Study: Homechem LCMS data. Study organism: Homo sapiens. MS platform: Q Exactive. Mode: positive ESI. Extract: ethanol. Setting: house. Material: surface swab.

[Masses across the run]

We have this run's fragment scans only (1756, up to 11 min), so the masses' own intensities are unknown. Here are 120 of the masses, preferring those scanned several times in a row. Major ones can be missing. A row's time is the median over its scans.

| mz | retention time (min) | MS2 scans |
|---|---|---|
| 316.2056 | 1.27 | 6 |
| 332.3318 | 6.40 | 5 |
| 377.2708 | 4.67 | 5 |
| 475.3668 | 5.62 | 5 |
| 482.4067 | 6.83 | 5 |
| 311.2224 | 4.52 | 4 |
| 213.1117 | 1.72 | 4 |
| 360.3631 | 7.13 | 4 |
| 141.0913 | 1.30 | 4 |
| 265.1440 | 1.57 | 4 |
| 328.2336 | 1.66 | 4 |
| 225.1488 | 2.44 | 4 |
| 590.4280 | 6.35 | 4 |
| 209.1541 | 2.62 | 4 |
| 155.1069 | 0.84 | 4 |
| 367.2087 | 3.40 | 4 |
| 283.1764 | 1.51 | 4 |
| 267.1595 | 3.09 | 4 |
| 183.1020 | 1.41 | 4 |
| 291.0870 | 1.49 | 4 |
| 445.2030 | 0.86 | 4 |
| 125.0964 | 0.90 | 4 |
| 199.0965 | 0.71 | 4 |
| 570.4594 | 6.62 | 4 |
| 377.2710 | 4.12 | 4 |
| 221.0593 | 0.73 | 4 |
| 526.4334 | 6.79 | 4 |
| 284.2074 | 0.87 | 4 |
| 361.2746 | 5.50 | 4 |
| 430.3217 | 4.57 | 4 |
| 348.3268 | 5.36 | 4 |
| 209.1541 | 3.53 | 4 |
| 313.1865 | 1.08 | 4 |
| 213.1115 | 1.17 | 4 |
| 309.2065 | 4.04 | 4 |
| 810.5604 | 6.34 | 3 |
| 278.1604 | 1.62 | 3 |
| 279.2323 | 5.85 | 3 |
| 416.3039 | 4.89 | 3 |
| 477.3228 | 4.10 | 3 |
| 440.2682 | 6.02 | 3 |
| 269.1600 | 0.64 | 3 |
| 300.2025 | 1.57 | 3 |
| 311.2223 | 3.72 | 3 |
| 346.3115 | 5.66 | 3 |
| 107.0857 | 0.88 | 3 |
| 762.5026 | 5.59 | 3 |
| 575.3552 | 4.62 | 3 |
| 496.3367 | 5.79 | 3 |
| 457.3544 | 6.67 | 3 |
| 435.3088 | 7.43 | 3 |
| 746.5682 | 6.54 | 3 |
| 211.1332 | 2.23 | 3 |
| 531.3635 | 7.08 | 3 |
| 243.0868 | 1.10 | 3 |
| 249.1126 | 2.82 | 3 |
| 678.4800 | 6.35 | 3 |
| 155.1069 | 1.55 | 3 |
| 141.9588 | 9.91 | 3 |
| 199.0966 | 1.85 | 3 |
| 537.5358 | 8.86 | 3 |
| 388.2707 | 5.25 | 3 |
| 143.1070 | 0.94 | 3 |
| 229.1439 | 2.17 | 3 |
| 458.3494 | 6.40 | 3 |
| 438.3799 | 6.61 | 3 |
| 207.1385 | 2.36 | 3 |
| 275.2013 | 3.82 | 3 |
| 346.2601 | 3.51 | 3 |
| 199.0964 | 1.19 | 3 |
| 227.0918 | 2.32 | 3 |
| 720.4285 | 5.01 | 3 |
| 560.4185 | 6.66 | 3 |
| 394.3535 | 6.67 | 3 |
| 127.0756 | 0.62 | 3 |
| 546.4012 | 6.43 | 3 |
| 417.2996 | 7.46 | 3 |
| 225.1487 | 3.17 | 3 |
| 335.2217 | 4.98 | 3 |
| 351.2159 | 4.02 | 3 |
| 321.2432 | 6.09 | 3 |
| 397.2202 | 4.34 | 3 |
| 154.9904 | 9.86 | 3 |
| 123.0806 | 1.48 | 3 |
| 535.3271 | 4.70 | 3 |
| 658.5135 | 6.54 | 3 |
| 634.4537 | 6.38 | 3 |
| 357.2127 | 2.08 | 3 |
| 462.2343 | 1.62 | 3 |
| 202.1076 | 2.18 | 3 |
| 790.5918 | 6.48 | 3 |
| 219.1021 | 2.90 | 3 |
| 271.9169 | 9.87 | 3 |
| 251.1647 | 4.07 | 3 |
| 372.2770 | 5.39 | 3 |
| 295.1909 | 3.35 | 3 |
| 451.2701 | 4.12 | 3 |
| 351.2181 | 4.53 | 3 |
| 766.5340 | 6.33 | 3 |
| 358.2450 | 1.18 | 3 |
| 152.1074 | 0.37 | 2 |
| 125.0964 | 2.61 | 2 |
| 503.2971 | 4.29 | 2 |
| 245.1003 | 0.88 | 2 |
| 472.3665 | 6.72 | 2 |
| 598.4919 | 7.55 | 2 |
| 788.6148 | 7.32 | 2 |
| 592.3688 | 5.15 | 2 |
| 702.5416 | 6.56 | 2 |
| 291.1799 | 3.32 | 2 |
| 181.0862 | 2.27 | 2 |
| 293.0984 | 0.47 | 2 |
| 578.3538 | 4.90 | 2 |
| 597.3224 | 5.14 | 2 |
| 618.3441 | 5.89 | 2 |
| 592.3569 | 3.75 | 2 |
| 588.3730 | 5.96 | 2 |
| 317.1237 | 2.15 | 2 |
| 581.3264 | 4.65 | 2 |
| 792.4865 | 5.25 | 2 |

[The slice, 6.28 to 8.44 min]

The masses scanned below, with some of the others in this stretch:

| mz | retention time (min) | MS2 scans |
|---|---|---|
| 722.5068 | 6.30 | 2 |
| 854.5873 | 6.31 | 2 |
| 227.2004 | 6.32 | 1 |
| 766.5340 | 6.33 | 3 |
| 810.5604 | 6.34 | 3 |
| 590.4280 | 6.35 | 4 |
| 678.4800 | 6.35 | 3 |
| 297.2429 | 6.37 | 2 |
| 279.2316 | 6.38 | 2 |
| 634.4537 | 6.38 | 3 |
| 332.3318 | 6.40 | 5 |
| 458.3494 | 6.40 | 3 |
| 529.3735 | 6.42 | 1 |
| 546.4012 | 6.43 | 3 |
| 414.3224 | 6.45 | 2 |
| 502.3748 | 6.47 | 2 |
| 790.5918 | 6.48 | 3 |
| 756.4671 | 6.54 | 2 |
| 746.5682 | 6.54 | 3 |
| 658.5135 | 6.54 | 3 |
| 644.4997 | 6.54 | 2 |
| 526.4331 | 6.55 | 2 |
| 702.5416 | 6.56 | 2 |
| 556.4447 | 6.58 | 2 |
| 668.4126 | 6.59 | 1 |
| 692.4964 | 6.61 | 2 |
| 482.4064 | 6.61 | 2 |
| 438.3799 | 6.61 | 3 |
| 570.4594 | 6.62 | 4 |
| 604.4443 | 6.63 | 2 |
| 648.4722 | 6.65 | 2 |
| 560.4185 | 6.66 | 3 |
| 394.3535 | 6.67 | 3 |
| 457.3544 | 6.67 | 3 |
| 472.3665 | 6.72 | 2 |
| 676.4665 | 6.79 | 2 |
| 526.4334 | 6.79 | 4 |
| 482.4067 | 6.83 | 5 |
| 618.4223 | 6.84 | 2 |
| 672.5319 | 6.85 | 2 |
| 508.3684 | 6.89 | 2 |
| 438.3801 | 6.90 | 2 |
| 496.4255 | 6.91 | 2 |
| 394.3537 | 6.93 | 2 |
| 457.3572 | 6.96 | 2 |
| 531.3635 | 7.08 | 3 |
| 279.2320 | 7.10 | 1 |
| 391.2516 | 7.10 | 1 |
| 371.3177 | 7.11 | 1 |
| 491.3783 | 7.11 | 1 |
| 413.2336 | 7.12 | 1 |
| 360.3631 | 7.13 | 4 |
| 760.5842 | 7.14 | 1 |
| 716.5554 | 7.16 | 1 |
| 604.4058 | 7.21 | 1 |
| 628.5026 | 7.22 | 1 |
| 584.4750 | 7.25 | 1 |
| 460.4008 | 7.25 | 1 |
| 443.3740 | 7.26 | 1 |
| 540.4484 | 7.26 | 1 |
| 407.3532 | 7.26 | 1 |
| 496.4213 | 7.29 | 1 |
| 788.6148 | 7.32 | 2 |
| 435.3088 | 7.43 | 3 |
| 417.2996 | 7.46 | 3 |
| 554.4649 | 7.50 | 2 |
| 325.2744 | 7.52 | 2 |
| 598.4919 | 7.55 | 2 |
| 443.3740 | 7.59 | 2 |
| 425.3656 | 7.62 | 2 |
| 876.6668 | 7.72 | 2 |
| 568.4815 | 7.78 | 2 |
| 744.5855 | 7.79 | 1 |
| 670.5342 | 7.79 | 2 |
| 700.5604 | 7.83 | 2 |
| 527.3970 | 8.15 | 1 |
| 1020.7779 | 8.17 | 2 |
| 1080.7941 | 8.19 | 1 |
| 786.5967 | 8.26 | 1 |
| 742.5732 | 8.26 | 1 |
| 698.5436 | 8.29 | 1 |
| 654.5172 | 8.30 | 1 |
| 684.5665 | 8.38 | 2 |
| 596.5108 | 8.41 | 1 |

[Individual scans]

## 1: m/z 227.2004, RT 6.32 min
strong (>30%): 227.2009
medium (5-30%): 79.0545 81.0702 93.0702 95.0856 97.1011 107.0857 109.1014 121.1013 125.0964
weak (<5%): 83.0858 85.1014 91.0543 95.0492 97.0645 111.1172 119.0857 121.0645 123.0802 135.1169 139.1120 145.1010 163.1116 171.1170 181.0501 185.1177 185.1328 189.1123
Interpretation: The ion is C14H27O2+. May be an in-source fragment. (p = 1.00).
Peak formulas, by exact mass: 79.0545 C6H7+; 81.0702 C6H9+; 83.0858 C6H11+; 85.1014 C6H13+; 91.0543 C7H7+; 93.0702 C7H9+; 95.0492 C6H7O+; 95.0856 C7H11+; 97.0645 C6H9O+; 97.1011 C7H13+; 107.0857 C8H11+; 109.1014 C8H13+; 111.1172 C8H15+; 119.0857 C9H11+; 121.1013 C9H13+; 123.0802 C8H11O+; 125.0964 C8H13O+; 139.1120 C9H15O+; 227.2009 precursor

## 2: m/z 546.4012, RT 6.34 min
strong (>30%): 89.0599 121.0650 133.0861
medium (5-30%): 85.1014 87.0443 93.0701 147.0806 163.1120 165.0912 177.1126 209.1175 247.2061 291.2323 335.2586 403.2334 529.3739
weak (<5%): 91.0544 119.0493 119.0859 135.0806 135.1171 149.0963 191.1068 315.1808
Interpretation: Tentatively CCCCCCCCCc1ccc(OCCOCCOCCOCCOCCOCCOCCO)cc1 or a related isomer (C29H52O8, [M+NH4]+). (p = 0.52). Class: Benzene and substituted derivatives.
Peak formulas, by exact mass: 85.1014 C6H13+; 87.0443 C4H7O2+; 93.0701 C7H9+; 121.0650 C8H9O+; 135.0806 C9H11O+; 147.0806 C10H11O+; 149.0963 C10H13O+; 163.1120 C11H15O+; 165.0912 C10H13O2+; 209.1175 C12H17O3+; 247.2061 C17H27O+; 291.2323 C19H31O2+; 403.2334 C20H35O8+; 529.3739 C29H53O8+
Possible structures for C29H52O8 [M+NH4]+ (probability): 22% CCCCCCCCCc1ccc(OCCOCCOCCOCCOCCOCCOCCO)cc1; 18% CCCCCCC(C)(C)c1ccc(OCCOCCOCCOCCOCCOCCOCCO)cc1; 60% something else

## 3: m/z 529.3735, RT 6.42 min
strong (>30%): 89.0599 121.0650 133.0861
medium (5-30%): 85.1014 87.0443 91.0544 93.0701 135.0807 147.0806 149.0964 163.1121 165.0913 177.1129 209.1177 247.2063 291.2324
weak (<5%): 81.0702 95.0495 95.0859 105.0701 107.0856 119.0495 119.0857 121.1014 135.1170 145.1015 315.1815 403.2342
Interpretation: Comes out with scan 2, and the two masses fit one molecule, C29H52O8, as [M+NH4]+ there and [M+H]+ here. That would make the ion C29H53O8+.
Peak formulas, by exact mass: 85.1014 C6H13+; 87.0443 C4H7O2+; 91.0544 C7H7+; 93.0701 C7H9+; 95.0859 C7H11+; 107.0856 C8H11+; 119.0857 C9H11+; 121.0650 C8H9O+; 135.0807 C9H11O+; 147.0806 C10H11O+; 149.0964 C10H13O+; 163.1121 C11H15O+; 165.0913 C10H13O2+; 209.1177 C12H17O3+; 247.2063 C17H27O+; 291.2324 C19H31O2+; 403.2342 C20H35O8+

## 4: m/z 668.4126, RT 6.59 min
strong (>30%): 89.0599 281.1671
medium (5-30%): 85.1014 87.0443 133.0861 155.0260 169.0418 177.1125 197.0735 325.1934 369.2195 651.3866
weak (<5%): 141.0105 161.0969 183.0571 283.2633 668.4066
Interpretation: Ion C33H63ClNO10+; neutral C33H59ClO10, RDBE 4; structure open.
Peak formulas, by exact mass: 85.1014 C6H13+; 87.0443 C4H7O2+; 89.0599 C4H9O2+; 133.0861 C6H13O3+; 155.0260 C8H8ClO+; 169.0418 C9H10ClO+; 177.1125 C8H17O4+; 197.0735 C11H14ClO+; 281.1671 C17H26ClO+; 325.1934 C19H30ClO2+; 651.3866 C33H60ClO10+; 668.4066 precursor

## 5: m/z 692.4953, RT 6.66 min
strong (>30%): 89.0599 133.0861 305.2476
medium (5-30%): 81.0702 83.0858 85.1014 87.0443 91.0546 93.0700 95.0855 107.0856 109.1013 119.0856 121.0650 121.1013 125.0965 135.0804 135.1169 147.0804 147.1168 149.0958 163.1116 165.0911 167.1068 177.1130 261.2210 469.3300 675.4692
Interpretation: C36H70NO11+; most likely C36H66O11 as [M+NH4]+. No structure assigned. (p = 0.97).
Peak formulas, by exact mass: 81.0702 C6H9+; 83.0858 C6H11+; 85.1014 C6H13+; 87.0443 C4H7O2+; 89.0599 C4H9O2+; 91.0546 C7H7+; 93.0700 C7H9+; 95.0855 C7H11+; 107.0856 C8H11+; 109.1013 C8H13+; 119.0856 C9H11+; 121.0650 C8H9O+; 121.1013 C9H13+; 125.0965 C8H13O+; 133.0861 C6H13O3+; 135.0804 C9H11O+; 135.1169 C10H15+; 147.0804 C10H11O+; 147.1168 C11H15+; 149.0958 C10H13O+; 163.1116 C11H15O+; 165.0911 C10H13O2+; 167.1068 C10H15O2+; 177.1130 C8H17O4+; 261.2210 C18H29O+; 305.2476 C20H33O2+; 675.4692 C36H67O11+
Possible structures for C36H66O11 [M+NH4]+ (probability): 11% CCCCCCCCCCc1ccc(OCCOCCOCCOCCOCCOCCOCCOCCOCCOCCO)cc1 (in silico); 3% CCCCCCCCCCc1ccccc1OCCOCCOCCOCCOCCOCCOCCOCCOCCOCCO; 86% something else

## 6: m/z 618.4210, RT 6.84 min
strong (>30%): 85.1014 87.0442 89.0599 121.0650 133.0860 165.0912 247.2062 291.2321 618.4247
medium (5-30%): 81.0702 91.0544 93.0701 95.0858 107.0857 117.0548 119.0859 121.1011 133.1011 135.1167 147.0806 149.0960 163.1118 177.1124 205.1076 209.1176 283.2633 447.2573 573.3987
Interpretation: C32H60NO10+; most likely C32H56O10 as [M+NH4]+. No structure assigned. (p = 0.95).
Peak formulas, by exact mass: 81.0702 C6H9+; 85.1014 C6H13+; 87.0442 C4H7O2+; 89.0599 C4H9O2+; 91.0544 C7H7+; 93.0701 C7H9+; 95.0858 C7H11+; 107.0857 C8H11+; 117.0548 C5H9O3+; 119.0859 C9H11+; 121.0650 C8H9O+; 121.1011 C9H13+; 133.0860 C6H13O3+; 133.1011 C10H13+; 135.1167 C10H15+; 147.0806 C10H11O+; 149.0960 C10H13O+; 163.1118 C11H15O+; 165.0912 C10H13O2+; 177.1124 C8H17O4+; 205.1076 C9H17O5+; 209.1176 C12H17O3+; 247.2062 C17H27O+; 283.2633 C18H35O2+; 291.2321 C19H31O2+; 573.3987 C31H57O9+; 618.4247 precursor

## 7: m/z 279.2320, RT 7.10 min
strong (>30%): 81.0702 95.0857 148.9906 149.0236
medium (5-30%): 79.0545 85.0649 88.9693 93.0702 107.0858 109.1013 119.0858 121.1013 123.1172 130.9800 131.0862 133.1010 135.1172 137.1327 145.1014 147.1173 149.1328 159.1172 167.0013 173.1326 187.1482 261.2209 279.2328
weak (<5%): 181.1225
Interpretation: The ion is C18H31O2+. (p = 1.00). Class: Fatty Acyls.
Peak formulas, by exact mass: 79.0545 C6H7+; 81.0702 C6H9+; 85.0649 C5H9O+; 93.0702 C7H9+; 95.0857 C7H11+; 107.0858 C8H11+; 109.1013 C8H13+; 119.0858 C9H11+; 121.1013 C9H13+; 123.1172 C9H15+; 131.0862 C10H11+; 133.1010 C10H13+; 135.1172 C10H15+; 137.1327 C10H17+; 145.1014 C11H13+; 147.1173 C11H15+; 149.1328 C11H17+; 181.1225 C11H17O2+; 261.2209 C18H29O+; 279.2328 precursor

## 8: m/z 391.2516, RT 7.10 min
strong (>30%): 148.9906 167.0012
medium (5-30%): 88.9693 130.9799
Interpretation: C20H39O5S+; most likely C20H38O5S as [M+H]+. No structure assigned. (p = 0.88).
Peak formulas, by exact mass: 88.9693 C2HO2S+; 130.9799 C4H3O3S+; 148.9906 C4H5O4S+; 167.0012 C4H7O5S+
Possible structures for C20H38O5S [M+H]+ (probability): 13% CCCCC(CC)COC(=O)CS(=O)CC(=O)OCC(CC)CCCC (in silico); 4% bis(2-ethylhexyl) 2-hydroxysulfanylbutanedioate, CCCCC(CC)COC(=O)CC(SO)C(=O)OCC(CC)CCCC; 83% something else

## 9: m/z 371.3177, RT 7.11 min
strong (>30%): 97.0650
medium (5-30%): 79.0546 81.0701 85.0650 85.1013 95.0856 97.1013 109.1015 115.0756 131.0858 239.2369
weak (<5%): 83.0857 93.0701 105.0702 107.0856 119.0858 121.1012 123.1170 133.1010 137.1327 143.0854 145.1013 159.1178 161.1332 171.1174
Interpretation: Ion formula probably C22H43O4+. This ion alone may not settle the call. (p = 0.85).
Peak formulas, by exact mass: 79.0546 C6H7+; 81.0701 C6H9+; 83.0857 C6H11+; 85.0650 C5H9O+; 85.1013 C6H13+; 95.0856 C7H11+; 97.0650 C6H9O+; 97.1013 C7H13+; 107.0856 C8H11+; 109.1015 C8H13+; 115.0756 C6H11O2+; 123.1170 C9H15+; 131.0858 C10H11+; 145.1013 C11H13+; 239.2369 C16H31O+

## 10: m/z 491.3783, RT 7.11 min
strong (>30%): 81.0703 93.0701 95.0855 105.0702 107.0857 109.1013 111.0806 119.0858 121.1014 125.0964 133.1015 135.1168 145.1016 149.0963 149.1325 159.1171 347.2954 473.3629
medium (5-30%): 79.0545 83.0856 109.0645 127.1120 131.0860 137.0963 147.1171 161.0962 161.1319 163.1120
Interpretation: Ranked ion formulas (unconfirmed): C27H55O5S+, score 0.14. Small ions: 163.1120 C11H15O+, 159.1171 C12H15+, 149.1325 C11H17+, 149.0963 C10H13O+, 147.1171 C11H15+, 145.1016 C11H13+, 137.0963 C9H13O+, 135.1168 C10H15+, 133.1015 C10H13+, 131.0860 C10H11+, 127.1120 C8H15O+, 125.0964 C8H13O+, 121.1014 C9H13+, 119.0858 C9H11+, 111.0806 C7H11O+, 109.1013 C8H13+, 107.0857 C8H11+, 105.0702 C8H9+, 95.0855 C7H11+, 93.0701 C7H9+, 83.0856 C6H11+, 81.0703 C6H9+, 79.0545 C6H7+.

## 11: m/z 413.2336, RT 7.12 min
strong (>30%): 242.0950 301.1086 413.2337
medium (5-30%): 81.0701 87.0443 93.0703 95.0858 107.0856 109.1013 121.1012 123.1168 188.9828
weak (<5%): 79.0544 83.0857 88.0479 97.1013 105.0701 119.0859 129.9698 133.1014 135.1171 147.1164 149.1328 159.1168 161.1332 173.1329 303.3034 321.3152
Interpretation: Comes out with scan 8, and together they fit one molecule, C20H38O5S, as [M+H]+ there and [M+Na]+ here. So this ion is probably C20H38NaO5S+.
Peak formulas, by exact mass: 79.0544 C6H7+; 81.0701 C6H9+; 83.0857 C6H11+; 87.0443 C4H7O2+; 93.0703 C7H9+; 95.0858 C7H11+; 97.1013 C7H13+; 105.0701 C8H9+; 107.0856 C8H11+; 109.1013 C8H13+; 119.0859 C9H11+; 121.1012 C9H13+; 123.1168 C9H15+; 133.1014 C10H13+; 135.1171 C10H15+; 147.1164 C11H15+; 149.1328 C11H17+; 159.1168 C12H15+; 161.1332 C12H17+; 173.1329 C13H17+; 188.9828 C4H6NaO5S+; 301.1086 C12H22NaO5S+; 413.2337 precursor

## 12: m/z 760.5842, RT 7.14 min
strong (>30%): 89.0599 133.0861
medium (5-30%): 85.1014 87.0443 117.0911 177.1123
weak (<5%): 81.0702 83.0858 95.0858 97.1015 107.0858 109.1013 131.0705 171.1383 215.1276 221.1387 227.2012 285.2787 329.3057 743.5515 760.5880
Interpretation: C42H83NO8P+; most likely C42H79O8P as [M+NH4]+. No structure assigned. This scan alone may not settle the call. (p = 0.74).
Peak formulas, by exact mass: 83.0858 C6H11+; 85.1014 C6H13+; 87.0443 C4H7O2+; 97.1015 C7H13+; 117.0911 C6H13O2+; 285.2787 C18H37O2+; 760.5880 precursor
Possible structures for C42H79O8P [M+NH4]+ (probability): 11% CCCCCCCCC=CCCCCCCCC(=O)OCC(COP(=O)(O)OCCC)OC(=O)CCCCCCCC=CCCCCCCCC; 6% CCCCCCCCCC=CCCCCCCCC(=O)OCC(COP(=O)(O)OC)OC(=O)CCCCCCCC=CCCCCCCCCC; 83% something else

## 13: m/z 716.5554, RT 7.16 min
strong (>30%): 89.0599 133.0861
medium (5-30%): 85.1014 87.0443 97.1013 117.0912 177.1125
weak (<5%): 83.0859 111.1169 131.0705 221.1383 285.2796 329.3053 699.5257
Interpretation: Tentatively CCCCCCCCCCCCCCOCCOCCOCCOCCOCCOCCOCCOCCOCCOCCOCCO or a related isomer (C36H74O12, [M+NH4]+). (p = 0.53). Class: Organooxygen compounds.
Peak formulas, by exact mass: 85.1014 C6H13+; 87.0443 C4H7O2+; 89.0599 C4H9O2+; 97.1013 C7H13+; 117.0912 C6H13O2+; 133.0861 C6H13O3+; 177.1125 C8H17O4+; 285.2796 C18H37O2+; 699.5257 C36H75O12+

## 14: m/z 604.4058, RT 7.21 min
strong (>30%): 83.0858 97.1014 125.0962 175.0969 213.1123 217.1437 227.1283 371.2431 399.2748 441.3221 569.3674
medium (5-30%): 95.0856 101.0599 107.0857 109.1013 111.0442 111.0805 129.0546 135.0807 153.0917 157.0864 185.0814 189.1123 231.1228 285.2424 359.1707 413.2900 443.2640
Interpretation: C31H58NO10+; most likely C31H54O10 as [M+NH4]+. No structure assigned. This scan alone may not settle the call. (p = 0.76).
Peak formulas, by exact mass: 83.0858 C6H11+; 95.0856 C7H11+; 97.1014 C7H13+; 101.0599 C5H9O2+; 107.0857 C8H11+; 109.1013 C8H13+; 111.0442 C6H7O2+; 111.0805 C7H11O+; 125.0962 C8H13O+; 129.0546 C6H9O3+; 135.0807 C9H11O+; 153.0917 C9H13O2+; 157.0864 C8H13O3+; 175.0969 C8H15O4+; 185.0814 C9H13O4+; 189.1123 C9H17O4+; 213.1123 C11H17O4+; 217.1437 C11H21O4+; 227.1283 C12H19O4+; 231.1228 C11H19O5+; 285.2424 C17H33O3+; 359.1707 C17H27O8+; 371.2431 C20H35O6+; 399.2748 C22H39O6+; 413.2900 C23H41O6+; 441.3221 C25H45O6+; 443.2640 C23H39O8+; 569.3674 C31H53O9+

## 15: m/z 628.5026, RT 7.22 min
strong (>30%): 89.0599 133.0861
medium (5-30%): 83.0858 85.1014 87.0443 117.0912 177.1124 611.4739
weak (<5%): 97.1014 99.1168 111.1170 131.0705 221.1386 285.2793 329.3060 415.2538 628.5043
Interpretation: Tentatively CCCCCCCCCCCCCCOCCOCCOCCOCCOCCOCCOCCOCCOCCO or a related isomer (C32H66O10, [M+NH4]+). (p = 0.52). Class: Organooxygen compounds.
Peak formulas, by exact mass: 83.0858 C6H11+; 85.1014 C6H13+; 87.0443 C4H7O2+; 89.0599 C4H9O2+; 97.1014 C7H13+; 117.0912 C6H13O2+; 133.0861 C6H13O3+; 177.1124 C8H17O4+; 285.2793 C18H37O2+; 611.4739 C32H67O10+; 628.5043 precursor

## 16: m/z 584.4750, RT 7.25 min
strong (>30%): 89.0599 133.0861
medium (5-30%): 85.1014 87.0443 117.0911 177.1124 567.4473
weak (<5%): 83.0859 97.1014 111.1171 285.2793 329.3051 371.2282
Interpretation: Tentatively CCCCCCCCCCCCCCOCCOCCOCCOCCOCCOCCOCCOCCO or a related isomer (C30H62O9, [M+NH4]+). (p = 0.65). Class: Organooxygen compounds.
Peak formulas, by exact mass: 85.1014 C6H13+; 87.0443 C4H7O2+; 89.0599 C4H9O2+; 97.1014 C7H13+; 117.0911 C6H13O2+; 133.0861 C6H13O3+; 177.1124 C8H17O4+; 285.2793 C18H37O2+; 371.2282 C16H35O9+; 567.4473 C30H63O9+

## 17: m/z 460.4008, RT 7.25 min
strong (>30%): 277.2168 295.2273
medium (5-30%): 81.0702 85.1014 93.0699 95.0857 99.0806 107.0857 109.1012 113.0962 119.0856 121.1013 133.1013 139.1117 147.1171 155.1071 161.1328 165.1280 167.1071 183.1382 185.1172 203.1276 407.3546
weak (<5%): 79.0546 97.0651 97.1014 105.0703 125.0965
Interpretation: Ranked ion formulas (unconfirmed): C26H54NO5+, score 0.39. Small ions: 167.1071 C10H15O2+, 165.1280 C11H17O+, 161.1328 C12H17+, 155.1071 C9H15O2+, 147.1171 C11H15+, 139.1117 C9H15O+, 133.1013 C10H13+, 121.1013 C9H13+, 119.0856 C9H11+, 113.0962 C7H13O+, 109.1012 C8H13+, 107.0857 C8H11+, 99.0806 C6H11O+, 95.0857 C7H11+, 93.0699 C7H9+, 85.1014 C6H13+, 81.0702 C6H9+.

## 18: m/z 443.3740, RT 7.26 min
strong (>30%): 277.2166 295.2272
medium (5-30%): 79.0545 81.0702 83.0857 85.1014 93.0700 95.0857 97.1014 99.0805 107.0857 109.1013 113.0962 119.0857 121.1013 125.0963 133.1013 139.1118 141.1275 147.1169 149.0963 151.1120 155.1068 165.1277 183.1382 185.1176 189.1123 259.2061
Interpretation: Ranked ion formulas (unconfirmed): C26H51O5+, score 0.49. Small ions: 165.1277 C11H17O+, 155.1068 C9H15O2+, 151.1120 C10H15O+, 149.0963 C10H13O+, 147.1169 C11H15+, 141.1275 C9H17O+, 139.1118 C9H15O+, 133.1013 C10H13+, 125.0963 C8H13O+, 121.1013 C9H13+, 119.0857 C9H11+, 113.0962 C7H13O+, 109.1013 C8H13+, 107.0857 C8H11+, 99.0805 C6H11O+, 97.1014 C7H13+, 95.0857 C7H11+, 93.0700 C7H9+, 85.1014 C6H13+, 83.0857 C6H11+, 81.0702 C6H9+, 79.0545 C6H7+.

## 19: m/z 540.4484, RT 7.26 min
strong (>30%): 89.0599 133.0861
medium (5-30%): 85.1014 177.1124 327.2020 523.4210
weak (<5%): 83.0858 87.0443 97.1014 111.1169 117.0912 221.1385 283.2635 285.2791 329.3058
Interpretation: Tentatively CCCCCCCCCCCCCCOCCOCCOCCOCCOCCOCCOCCO or a related isomer (C28H58O8, [M+NH4]+). (p = 0.53). Class: Organooxygen compounds.
Peak formulas, by exact mass: 85.1014 C6H13+; 87.0443 C4H7O2+; 97.1014 C7H13+; 117.0912 C6H13O2+; 285.2791 C18H37O2+; 327.2020 C14H31O8+; 523.4210 C28H59O8+

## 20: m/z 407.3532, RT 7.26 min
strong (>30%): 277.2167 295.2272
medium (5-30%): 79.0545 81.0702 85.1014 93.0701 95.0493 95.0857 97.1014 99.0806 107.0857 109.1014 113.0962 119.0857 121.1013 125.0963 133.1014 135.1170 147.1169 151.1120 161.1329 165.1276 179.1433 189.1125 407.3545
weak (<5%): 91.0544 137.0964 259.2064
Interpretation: Ion formula probably C26H47O3+. (p = 0.56).
Peak formulas, by exact mass: 79.0545 C6H7+; 81.0702 C6H9+; 85.1014 C6H13+; 91.0544 C7H7+; 93.0701 C7H9+; 95.0493 C6H7O+; 95.0857 C7H11+; 97.1014 C7H13+; 99.0806 C6H11O+; 107.0857 C8H11+; 109.1014 C8H13+; 113.0962 C7H13O+; 119.0857 C9H11+; 121.1013 C9H13+; 125.0963 C8H13O+; 133.1014 C10H13+; 135.1170 C10H15+; 137.0964 C9H13O+; 147.1169 C11H15+; 151.1120 C10H15O+; 161.1329 C12H17+; 165.1276 C11H17O+; 179.1433 C12H19O+; 277.2167 C18H29O2+; 295.2272 C18H31O3+; 407.3545 precursor
Possible structures for C26H46O3 [M+H]+ (probability): 10% 2-ethylhexyl 9-(5-pentylfuran-2-yl)nonanoate, CCCCCc1ccc(CCCCCCCCC(=O)OCC(CC)CCCC)o1; 7% 2-ethylhexyl 8-(5-hexylfuran-2-yl)octanoate, CCCCCCc1ccc(CCCCCCCC(=O)OCC(CC)CCCC)o1; 83% something else

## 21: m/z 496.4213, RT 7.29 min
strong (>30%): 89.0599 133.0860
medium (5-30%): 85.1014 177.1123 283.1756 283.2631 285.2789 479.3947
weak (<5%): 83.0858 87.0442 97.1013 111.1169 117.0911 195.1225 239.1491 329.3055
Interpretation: Tentatively 3,6,9,12,15,18-Hexaoxadotriacontan-1-ol, CCCCCCCCCCCCCCOCCOCCOCCOCCOCCOCCO or a related isomer (C26H54O7, [M+NH4]+). (p = 0.59).
Peak formulas, by exact mass: 85.1014 C6H13+; 97.1013 C7H13+; 283.1756 C12H27O7+; 479.3947 C26H55O7+

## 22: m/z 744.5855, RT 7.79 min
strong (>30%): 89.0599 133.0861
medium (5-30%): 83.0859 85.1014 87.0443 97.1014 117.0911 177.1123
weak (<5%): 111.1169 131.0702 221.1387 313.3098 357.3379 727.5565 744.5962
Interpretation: C38H82NO12+; most likely C38H78O12 as [M+NH4]+. No structure assigned. (p = 0.97). Class: Organooxygen compounds.
Peak formulas, by exact mass: 83.0859 C6H11+; 85.1014 C6H13+; 87.0443 C4H7O2+; 89.0599 C4H9O2+; 97.1014 C7H13+; 117.0911 C6H13O2+; 133.0861 C6H13O3+; 177.1123 C8H17O4+; 313.3098 C20H41O2+
Possible structures for C38H78O12 [M+NH4]+ (probability): 44% CCCCCCCCCCCCCCCCOCCOCCOCCOCCOCCOCCOCCOCCOCCOCCOCCO; 56% something else

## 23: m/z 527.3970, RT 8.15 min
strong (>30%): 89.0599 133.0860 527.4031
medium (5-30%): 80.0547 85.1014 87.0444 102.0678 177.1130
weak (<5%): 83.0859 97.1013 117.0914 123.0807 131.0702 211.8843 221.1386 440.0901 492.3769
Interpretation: Ranked ion formulas (unconfirmed): C30H55O7+, score 0.29. Small ions: 133.0860 C6H13O3+, 131.0702 C6H11O3+, 117.0914 C6H13O2+, 89.0599 C4H9O2+, 87.0444 C4H7O2+, 85.1014 C6H13+.

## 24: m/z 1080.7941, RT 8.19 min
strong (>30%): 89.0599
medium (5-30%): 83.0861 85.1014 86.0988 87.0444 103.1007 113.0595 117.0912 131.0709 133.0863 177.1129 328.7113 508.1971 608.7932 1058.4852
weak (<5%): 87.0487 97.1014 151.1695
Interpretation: Tentatively CCCCCCCCCCCCCCCCCCOCCOCCOCCOCCOCCOCCOCCOCCOCCOCCOCCOCCOCCOCCOCCOCCOCCOCCO or a related isomer (C54H110O19, [M+NH4]+). (p = 0.52). Class: Organooxygen compounds.
Peak formulas, by exact mass: 83.0861 C6H11+; 85.1014 C6H13+; 87.0444 C4H7O2+; 89.0599 C4H9O2+; 97.1014 C7H13+; 113.0595 C6H9O2+; 117.0912 C6H13O2+; 131.0709 C6H11O3+; 133.0863 C6H13O3+; 177.1129 C8H17O4+
Possible structures for C54H110O19 [M+NH4]+ (probability): 45% CCCCCCCCCCCCCCCCCCOCCOCCOCCOCCOCCOCCOCCOCCOCCOCCOCCOCCOCCOCCOCCOCCOCCOCCO; 55% something else

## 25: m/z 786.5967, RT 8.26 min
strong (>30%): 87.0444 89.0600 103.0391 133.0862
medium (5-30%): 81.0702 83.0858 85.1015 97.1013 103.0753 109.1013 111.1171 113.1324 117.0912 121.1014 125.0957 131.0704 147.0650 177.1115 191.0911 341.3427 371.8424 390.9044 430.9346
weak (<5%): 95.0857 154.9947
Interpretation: Tentatively CCCCCCCCCCCCCCCCCCOCCOCCOCCOCCOCCOCCOCCOCCOCCOCCOCC(=O)O or a related isomer (C40H80O13, [M+NH4]+). (p = 0.52).
Peak formulas, by exact mass: 81.0702 C6H9+; 83.0858 C6H11+; 85.1015 C6H13+; 87.0444 C4H7O2+; 89.0600 C4H9O2+; 95.0857 C7H11+; 97.1013 C7H13+; 103.0391 C4H7O3+; 103.0753 C5H11O2+; 109.1013 C8H13+; 111.1171 C8H15+; 113.1324 C8H17+; 117.0912 C6H13O2+; 121.1014 C9H13+; 125.0957 C8H13O+; 131.0704 C6H11O3+; 133.0862 C6H13O3+; 147.0650 C6H11O4+; 177.1115 C8H17O4+; 191.0911 C8H15O5+; 341.3427 C22H45O2+
Possible structures for C40H80O13 [M+NH4]+ (probability): 41% CCCCCCCCCCCCCCCCCCOCCOCCOCCOCCOCCOCCOCCOCCOCCOCCOCC(=O)O; 59% something else

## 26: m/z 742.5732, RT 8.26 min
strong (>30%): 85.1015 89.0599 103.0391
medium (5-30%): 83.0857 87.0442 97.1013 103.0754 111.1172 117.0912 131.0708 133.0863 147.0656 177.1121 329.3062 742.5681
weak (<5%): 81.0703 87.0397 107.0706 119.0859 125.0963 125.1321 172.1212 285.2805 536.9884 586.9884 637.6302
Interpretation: Tentatively CCCCCCCCCCCCCCCCCCOCCOCCOCCOCCOCCOCCOCCOCCOCCOCC(=O)O or a related isomer (C38H76O12, [M+NH4]+). (p = 0.54).
Peak formulas, by exact mass: 83.0857 C6H11+; 85.1015 C6H13+; 87.0442 C4H7O2+; 89.0599 C4H9O2+; 97.1013 C7H13+; 103.0391 C4H7O3+; 103.0754 C5H11O2+; 111.1172 C8H15+; 117.0912 C6H13O2+; 119.0859 C9H11+; 131.0708 C6H11O3+; 133.0863 C6H13O3+; 147.0656 C6H11O4+; 177.1121 C8H17O4+; 329.3062 C20H41O3+; 742.5681 precursor

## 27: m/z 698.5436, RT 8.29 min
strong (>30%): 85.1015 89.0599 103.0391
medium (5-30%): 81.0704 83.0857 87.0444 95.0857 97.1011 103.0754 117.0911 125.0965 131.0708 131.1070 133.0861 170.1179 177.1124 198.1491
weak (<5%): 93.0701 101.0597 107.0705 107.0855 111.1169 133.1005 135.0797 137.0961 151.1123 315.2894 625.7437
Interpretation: C36H76NO11+; most likely C36H72O11 as [M+NH4]+. No structure assigned. (p = 0.95). Class: Carboxylic acids and derivatives.
Peak formulas, by exact mass: 81.0704 C6H9+; 83.0857 C6H11+; 85.1015 C6H13+; 87.0444 C4H7O2+; 89.0599 C4H9O2+; 93.0701 C7H9+; 95.0857 C7H11+; 97.1011 C7H13+; 101.0597 C5H9O2+; 103.0391 C4H7O3+; 103.0754 C5H11O2+; 107.0855 C8H11+; 117.0911 C6H13O2+; 125.0965 C8H13O+; 131.0708 C6H11O3+; 131.1070 C7H15O2+; 133.0861 C6H13O3+; 151.1123 C10H15O+; 170.1179 C9H16NO2+; 177.1124 C8H17O4+; 198.1491 C11H20NO2+; 315.2894 C19H39O3+
Possible structures for C36H72O11 [M+NH4]+ (probability): 49% CCCCCCCCCCCCCCCCCCOCCOCCOCCOCCOCCOCCOCCOCCOCC(=O)O; 51% something else

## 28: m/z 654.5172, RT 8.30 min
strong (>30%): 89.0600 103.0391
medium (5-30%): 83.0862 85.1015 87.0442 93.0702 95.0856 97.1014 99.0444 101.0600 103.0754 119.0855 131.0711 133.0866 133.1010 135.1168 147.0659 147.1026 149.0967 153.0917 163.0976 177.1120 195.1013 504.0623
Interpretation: Tentatively CCCCCCCCCCCCCCCCCCOCCOCCOCCOCCOCCOCCOCCOCC(=O)O or a related isomer (C34H68O10, [M+NH4]+). (p = 0.67). Class: Carboxylic acids and derivatives.
Peak formulas, by exact mass: 83.0862 C6H11+; 85.1015 C6H13+; 87.0442 C4H7O2+; 93.0702 C7H9+; 95.0856 C7H11+; 97.1014 C7H13+; 99.0444 C5H7O2+; 101.0600 C5H9O2+; 103.0391 C4H7O3+; 103.0754 C5H11O2+; 119.0855 C9H11+; 131.0711 C6H11O3+; 133.1010 C10H13+; 135.1168 C10H15+; 147.0659 C6H11O4+; 147.1026 C7H15O3+; 149.0967 C10H13O+; 153.0917 C9H13O2+; 163.0976 C7H15O4+; 195.1013 C11H15O3+

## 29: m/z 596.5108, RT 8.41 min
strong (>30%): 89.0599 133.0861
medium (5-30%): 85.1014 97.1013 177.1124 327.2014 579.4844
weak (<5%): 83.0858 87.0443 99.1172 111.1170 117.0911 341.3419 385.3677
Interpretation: C32H70NO8+; most likely C32H66O8 as [M+NH4]+. No structure assigned. (p = 0.97).
Peak formulas, by exact mass: 83.0858 C6H11+; 85.1014 C6H13+; 97.1013 C7H13+; 327.2014 C14H31O8+; 579.4844 C32H67O8+
Possible structures for C32H66O8 [M+NH4]+ (probability): 51% CCCCCCCCCCCCCCCCCCOCCOCCOCCOCCOCCOCCOCCO; 49% something else

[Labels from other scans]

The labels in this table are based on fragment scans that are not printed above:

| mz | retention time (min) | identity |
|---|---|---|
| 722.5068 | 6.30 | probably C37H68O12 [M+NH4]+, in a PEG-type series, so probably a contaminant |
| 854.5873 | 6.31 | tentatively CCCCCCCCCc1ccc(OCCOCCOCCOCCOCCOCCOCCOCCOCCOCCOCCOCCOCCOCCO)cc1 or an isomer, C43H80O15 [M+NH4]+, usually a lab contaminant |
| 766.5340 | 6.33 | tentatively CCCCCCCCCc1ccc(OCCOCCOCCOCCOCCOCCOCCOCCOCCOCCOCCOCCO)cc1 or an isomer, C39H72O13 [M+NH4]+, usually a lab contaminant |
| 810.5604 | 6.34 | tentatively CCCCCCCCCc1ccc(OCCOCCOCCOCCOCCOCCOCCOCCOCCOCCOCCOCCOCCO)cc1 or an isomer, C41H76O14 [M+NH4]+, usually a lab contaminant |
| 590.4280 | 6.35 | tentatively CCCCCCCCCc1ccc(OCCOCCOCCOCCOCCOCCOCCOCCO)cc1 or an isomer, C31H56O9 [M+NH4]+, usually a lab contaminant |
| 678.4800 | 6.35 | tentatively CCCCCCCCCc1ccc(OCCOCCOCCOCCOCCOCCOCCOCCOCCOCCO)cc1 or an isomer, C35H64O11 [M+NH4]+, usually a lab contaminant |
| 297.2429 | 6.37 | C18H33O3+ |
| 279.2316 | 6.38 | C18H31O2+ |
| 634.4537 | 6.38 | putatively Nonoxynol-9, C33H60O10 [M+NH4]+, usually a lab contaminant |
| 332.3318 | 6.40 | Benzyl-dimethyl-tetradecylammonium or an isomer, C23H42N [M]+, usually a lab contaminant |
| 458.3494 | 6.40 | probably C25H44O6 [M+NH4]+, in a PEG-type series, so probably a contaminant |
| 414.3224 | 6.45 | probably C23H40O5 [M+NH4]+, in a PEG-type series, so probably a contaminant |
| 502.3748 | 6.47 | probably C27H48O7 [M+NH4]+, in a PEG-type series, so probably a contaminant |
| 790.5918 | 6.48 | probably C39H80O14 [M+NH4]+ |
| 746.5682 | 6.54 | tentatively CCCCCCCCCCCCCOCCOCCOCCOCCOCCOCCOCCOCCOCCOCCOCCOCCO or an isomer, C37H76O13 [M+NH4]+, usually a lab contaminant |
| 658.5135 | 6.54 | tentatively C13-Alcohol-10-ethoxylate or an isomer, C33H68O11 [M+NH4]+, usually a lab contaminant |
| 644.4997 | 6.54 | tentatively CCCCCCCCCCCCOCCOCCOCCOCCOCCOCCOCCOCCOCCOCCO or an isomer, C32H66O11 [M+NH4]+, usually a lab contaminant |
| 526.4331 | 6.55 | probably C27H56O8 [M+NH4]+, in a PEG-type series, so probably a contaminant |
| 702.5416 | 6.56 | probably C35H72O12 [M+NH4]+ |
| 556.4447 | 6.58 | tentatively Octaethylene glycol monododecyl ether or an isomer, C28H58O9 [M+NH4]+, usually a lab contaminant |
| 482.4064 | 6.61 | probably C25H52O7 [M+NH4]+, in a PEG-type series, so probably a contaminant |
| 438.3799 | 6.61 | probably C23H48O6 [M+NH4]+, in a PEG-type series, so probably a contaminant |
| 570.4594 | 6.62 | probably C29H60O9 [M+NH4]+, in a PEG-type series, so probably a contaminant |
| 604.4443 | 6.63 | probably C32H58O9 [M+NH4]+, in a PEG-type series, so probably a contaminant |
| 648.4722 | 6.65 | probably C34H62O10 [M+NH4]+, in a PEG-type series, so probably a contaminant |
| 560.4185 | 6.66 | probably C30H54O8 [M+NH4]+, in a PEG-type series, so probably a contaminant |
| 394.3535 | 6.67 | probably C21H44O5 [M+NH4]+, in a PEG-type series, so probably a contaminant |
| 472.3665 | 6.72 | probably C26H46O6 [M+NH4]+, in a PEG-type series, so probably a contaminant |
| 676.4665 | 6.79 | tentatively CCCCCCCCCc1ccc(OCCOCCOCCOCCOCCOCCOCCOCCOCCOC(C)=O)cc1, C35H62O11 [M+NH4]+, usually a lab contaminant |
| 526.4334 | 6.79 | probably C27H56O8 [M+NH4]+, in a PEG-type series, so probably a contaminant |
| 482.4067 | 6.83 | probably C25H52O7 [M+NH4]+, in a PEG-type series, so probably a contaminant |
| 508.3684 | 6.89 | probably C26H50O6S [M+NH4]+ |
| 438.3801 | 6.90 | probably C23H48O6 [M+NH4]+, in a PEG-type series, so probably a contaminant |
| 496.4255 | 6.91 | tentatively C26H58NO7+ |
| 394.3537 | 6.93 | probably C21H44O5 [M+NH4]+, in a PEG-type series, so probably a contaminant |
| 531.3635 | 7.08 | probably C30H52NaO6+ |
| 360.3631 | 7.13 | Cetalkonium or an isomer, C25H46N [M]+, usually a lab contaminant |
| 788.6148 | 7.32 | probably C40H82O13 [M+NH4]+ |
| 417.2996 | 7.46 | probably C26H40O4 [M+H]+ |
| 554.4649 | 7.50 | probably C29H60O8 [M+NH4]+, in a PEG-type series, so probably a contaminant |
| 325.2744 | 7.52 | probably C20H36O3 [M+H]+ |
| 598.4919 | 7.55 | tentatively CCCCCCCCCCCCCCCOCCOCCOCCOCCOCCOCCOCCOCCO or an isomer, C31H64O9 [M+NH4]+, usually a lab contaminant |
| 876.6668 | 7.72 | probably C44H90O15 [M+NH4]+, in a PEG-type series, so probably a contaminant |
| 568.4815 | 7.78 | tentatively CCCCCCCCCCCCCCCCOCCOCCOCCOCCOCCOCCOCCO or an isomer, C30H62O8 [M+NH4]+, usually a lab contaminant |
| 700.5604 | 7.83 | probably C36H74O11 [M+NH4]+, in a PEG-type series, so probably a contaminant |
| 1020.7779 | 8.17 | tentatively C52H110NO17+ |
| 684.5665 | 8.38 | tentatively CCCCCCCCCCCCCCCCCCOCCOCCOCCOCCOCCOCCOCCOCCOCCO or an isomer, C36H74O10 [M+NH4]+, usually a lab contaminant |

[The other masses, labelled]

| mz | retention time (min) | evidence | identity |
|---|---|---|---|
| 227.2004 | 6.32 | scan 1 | C14H27O2+ |
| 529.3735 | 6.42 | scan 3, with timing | probably [M+H]+ of the molecule that gives 546.4012 (tentatively CCCCCCCCCc1ccc(OCCOCCOCCOCCOCCOCCOCCO)cc1 or an isomer), usually a lab contaminant |
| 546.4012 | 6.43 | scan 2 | tentatively CCCCCCCCCc1ccc(OCCOCCOCCOCCOCCOCCOCCO)cc1 or an isomer, C29H52O8 [M+NH4]+, usually a lab contaminant |
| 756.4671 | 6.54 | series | likely a PEG-type polymer or detergent, in a series with steps of C2H4O |
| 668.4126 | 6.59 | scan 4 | C33H63ClNO10+, in a PEG-type series, so probably a contaminant |
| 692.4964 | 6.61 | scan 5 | probably C36H66O11 [M+NH4]+, in a PEG-type series, so probably a contaminant |
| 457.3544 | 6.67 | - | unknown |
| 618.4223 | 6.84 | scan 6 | probably C32H56O10 [M+NH4]+ |
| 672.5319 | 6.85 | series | likely a PEG-type polymer or detergent, in a series with steps of C2H4O |
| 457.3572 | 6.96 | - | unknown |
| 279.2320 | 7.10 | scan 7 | C18H31O2+ |
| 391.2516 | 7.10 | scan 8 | probably C20H38O5S [M+H]+ |
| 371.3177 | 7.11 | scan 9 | tentatively C22H43O4+ |
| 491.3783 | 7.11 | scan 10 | unknown |
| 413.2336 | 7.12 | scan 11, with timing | probably [M+Na]+ of the molecule that gives 391.2516 (C20H38O5S) |
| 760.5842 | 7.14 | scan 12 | probably C42H79O8P [M+NH4]+, in a PEG-type series, so probably a contaminant |
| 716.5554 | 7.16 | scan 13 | tentatively CCCCCCCCCCCCCCOCCOCCOCCOCCOCCOCCOCCOCCOCCOCCOCCO or an isomer, C36H74O12 [M+NH4]+, usually a lab contaminant |
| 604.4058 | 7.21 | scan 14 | probably C31H54O10 [M+NH4]+ |
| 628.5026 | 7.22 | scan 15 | tentatively CCCCCCCCCCCCCCOCCOCCOCCOCCOCCOCCOCCOCCOCCO or an isomer, C32H66O10 [M+NH4]+, usually a lab contaminant |
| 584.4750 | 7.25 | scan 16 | tentatively CCCCCCCCCCCCCCOCCOCCOCCOCCOCCOCCOCCOCCO or an isomer, C30H62O9 [M+NH4]+, usually a lab contaminant |
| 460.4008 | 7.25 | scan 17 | unknown |
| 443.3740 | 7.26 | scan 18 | unknown |
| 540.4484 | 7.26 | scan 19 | tentatively CCCCCCCCCCCCCCOCCOCCOCCOCCOCCOCCOCCO or an isomer, C28H58O8 [M+NH4]+, usually a lab contaminant |
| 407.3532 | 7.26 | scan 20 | tentatively C26H47O3+ |
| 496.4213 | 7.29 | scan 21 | tentatively 3,6,9,12,15,18-Hexaoxadotriacontan-1-ol or an isomer, C26H54O7 [M+NH4]+, usually a lab contaminant |
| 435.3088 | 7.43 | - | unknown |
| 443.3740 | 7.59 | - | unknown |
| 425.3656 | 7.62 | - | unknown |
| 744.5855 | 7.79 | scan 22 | probably C38H78O12 [M+NH4]+, in a PEG-type series, so probably a contaminant |
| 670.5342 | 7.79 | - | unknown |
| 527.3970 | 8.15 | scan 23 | unknown |
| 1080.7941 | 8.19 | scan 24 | tentatively CCCCCCCCCCCCCCCCCCOCCOCCOCCOCCOCCOCCOCCOCCOCCOCCOCCOCCOCCOCCOCCOCCOCCOCCO or an isomer, C54H110O19 [M+NH4]+, usually a lab contaminant |
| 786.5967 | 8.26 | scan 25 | tentatively CCCCCCCCCCCCCCCCCCOCCOCCOCCOCCOCCOCCOCCOCCOCCOCCOCC(=O)O or an isomer, C40H80O13 [M+NH4]+, usually a lab contaminant |
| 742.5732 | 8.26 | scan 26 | tentatively CCCCCCCCCCCCCCCCCCOCCOCCOCCOCCOCCOCCOCCOCCOCCOCC(=O)O or an isomer, C38H76O12 [M+NH4]+, usually a lab contaminant |
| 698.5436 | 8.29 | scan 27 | probably C36H72O11 [M+NH4]+ |
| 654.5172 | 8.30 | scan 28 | tentatively CCCCCCCCCCCCCCCCCCOCCOCCOCCOCCOCCOCCOCCOCC(=O)O or an isomer, C34H68O10 [M+NH4]+, usually a lab contaminant |
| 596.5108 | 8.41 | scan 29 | probably C32H66O8 [M+NH4]+ |

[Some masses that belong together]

- At 6.43 min, 2 masses probably come from one molecule, tentatively CCCCCCCCCc1ccc(OCCOCCOCCOCCOCCOCCOCCO)cc1 or an isomer (C29H52O8), usually a lab contaminant: 546.4012 [M+NH4]+ and 529.3735 [M+H]+.
- At 7.10 min, 2 masses probably come from one molecule, C20H38O5S: 391.2516 [M+H]+ and 413.2336 [M+Na]+.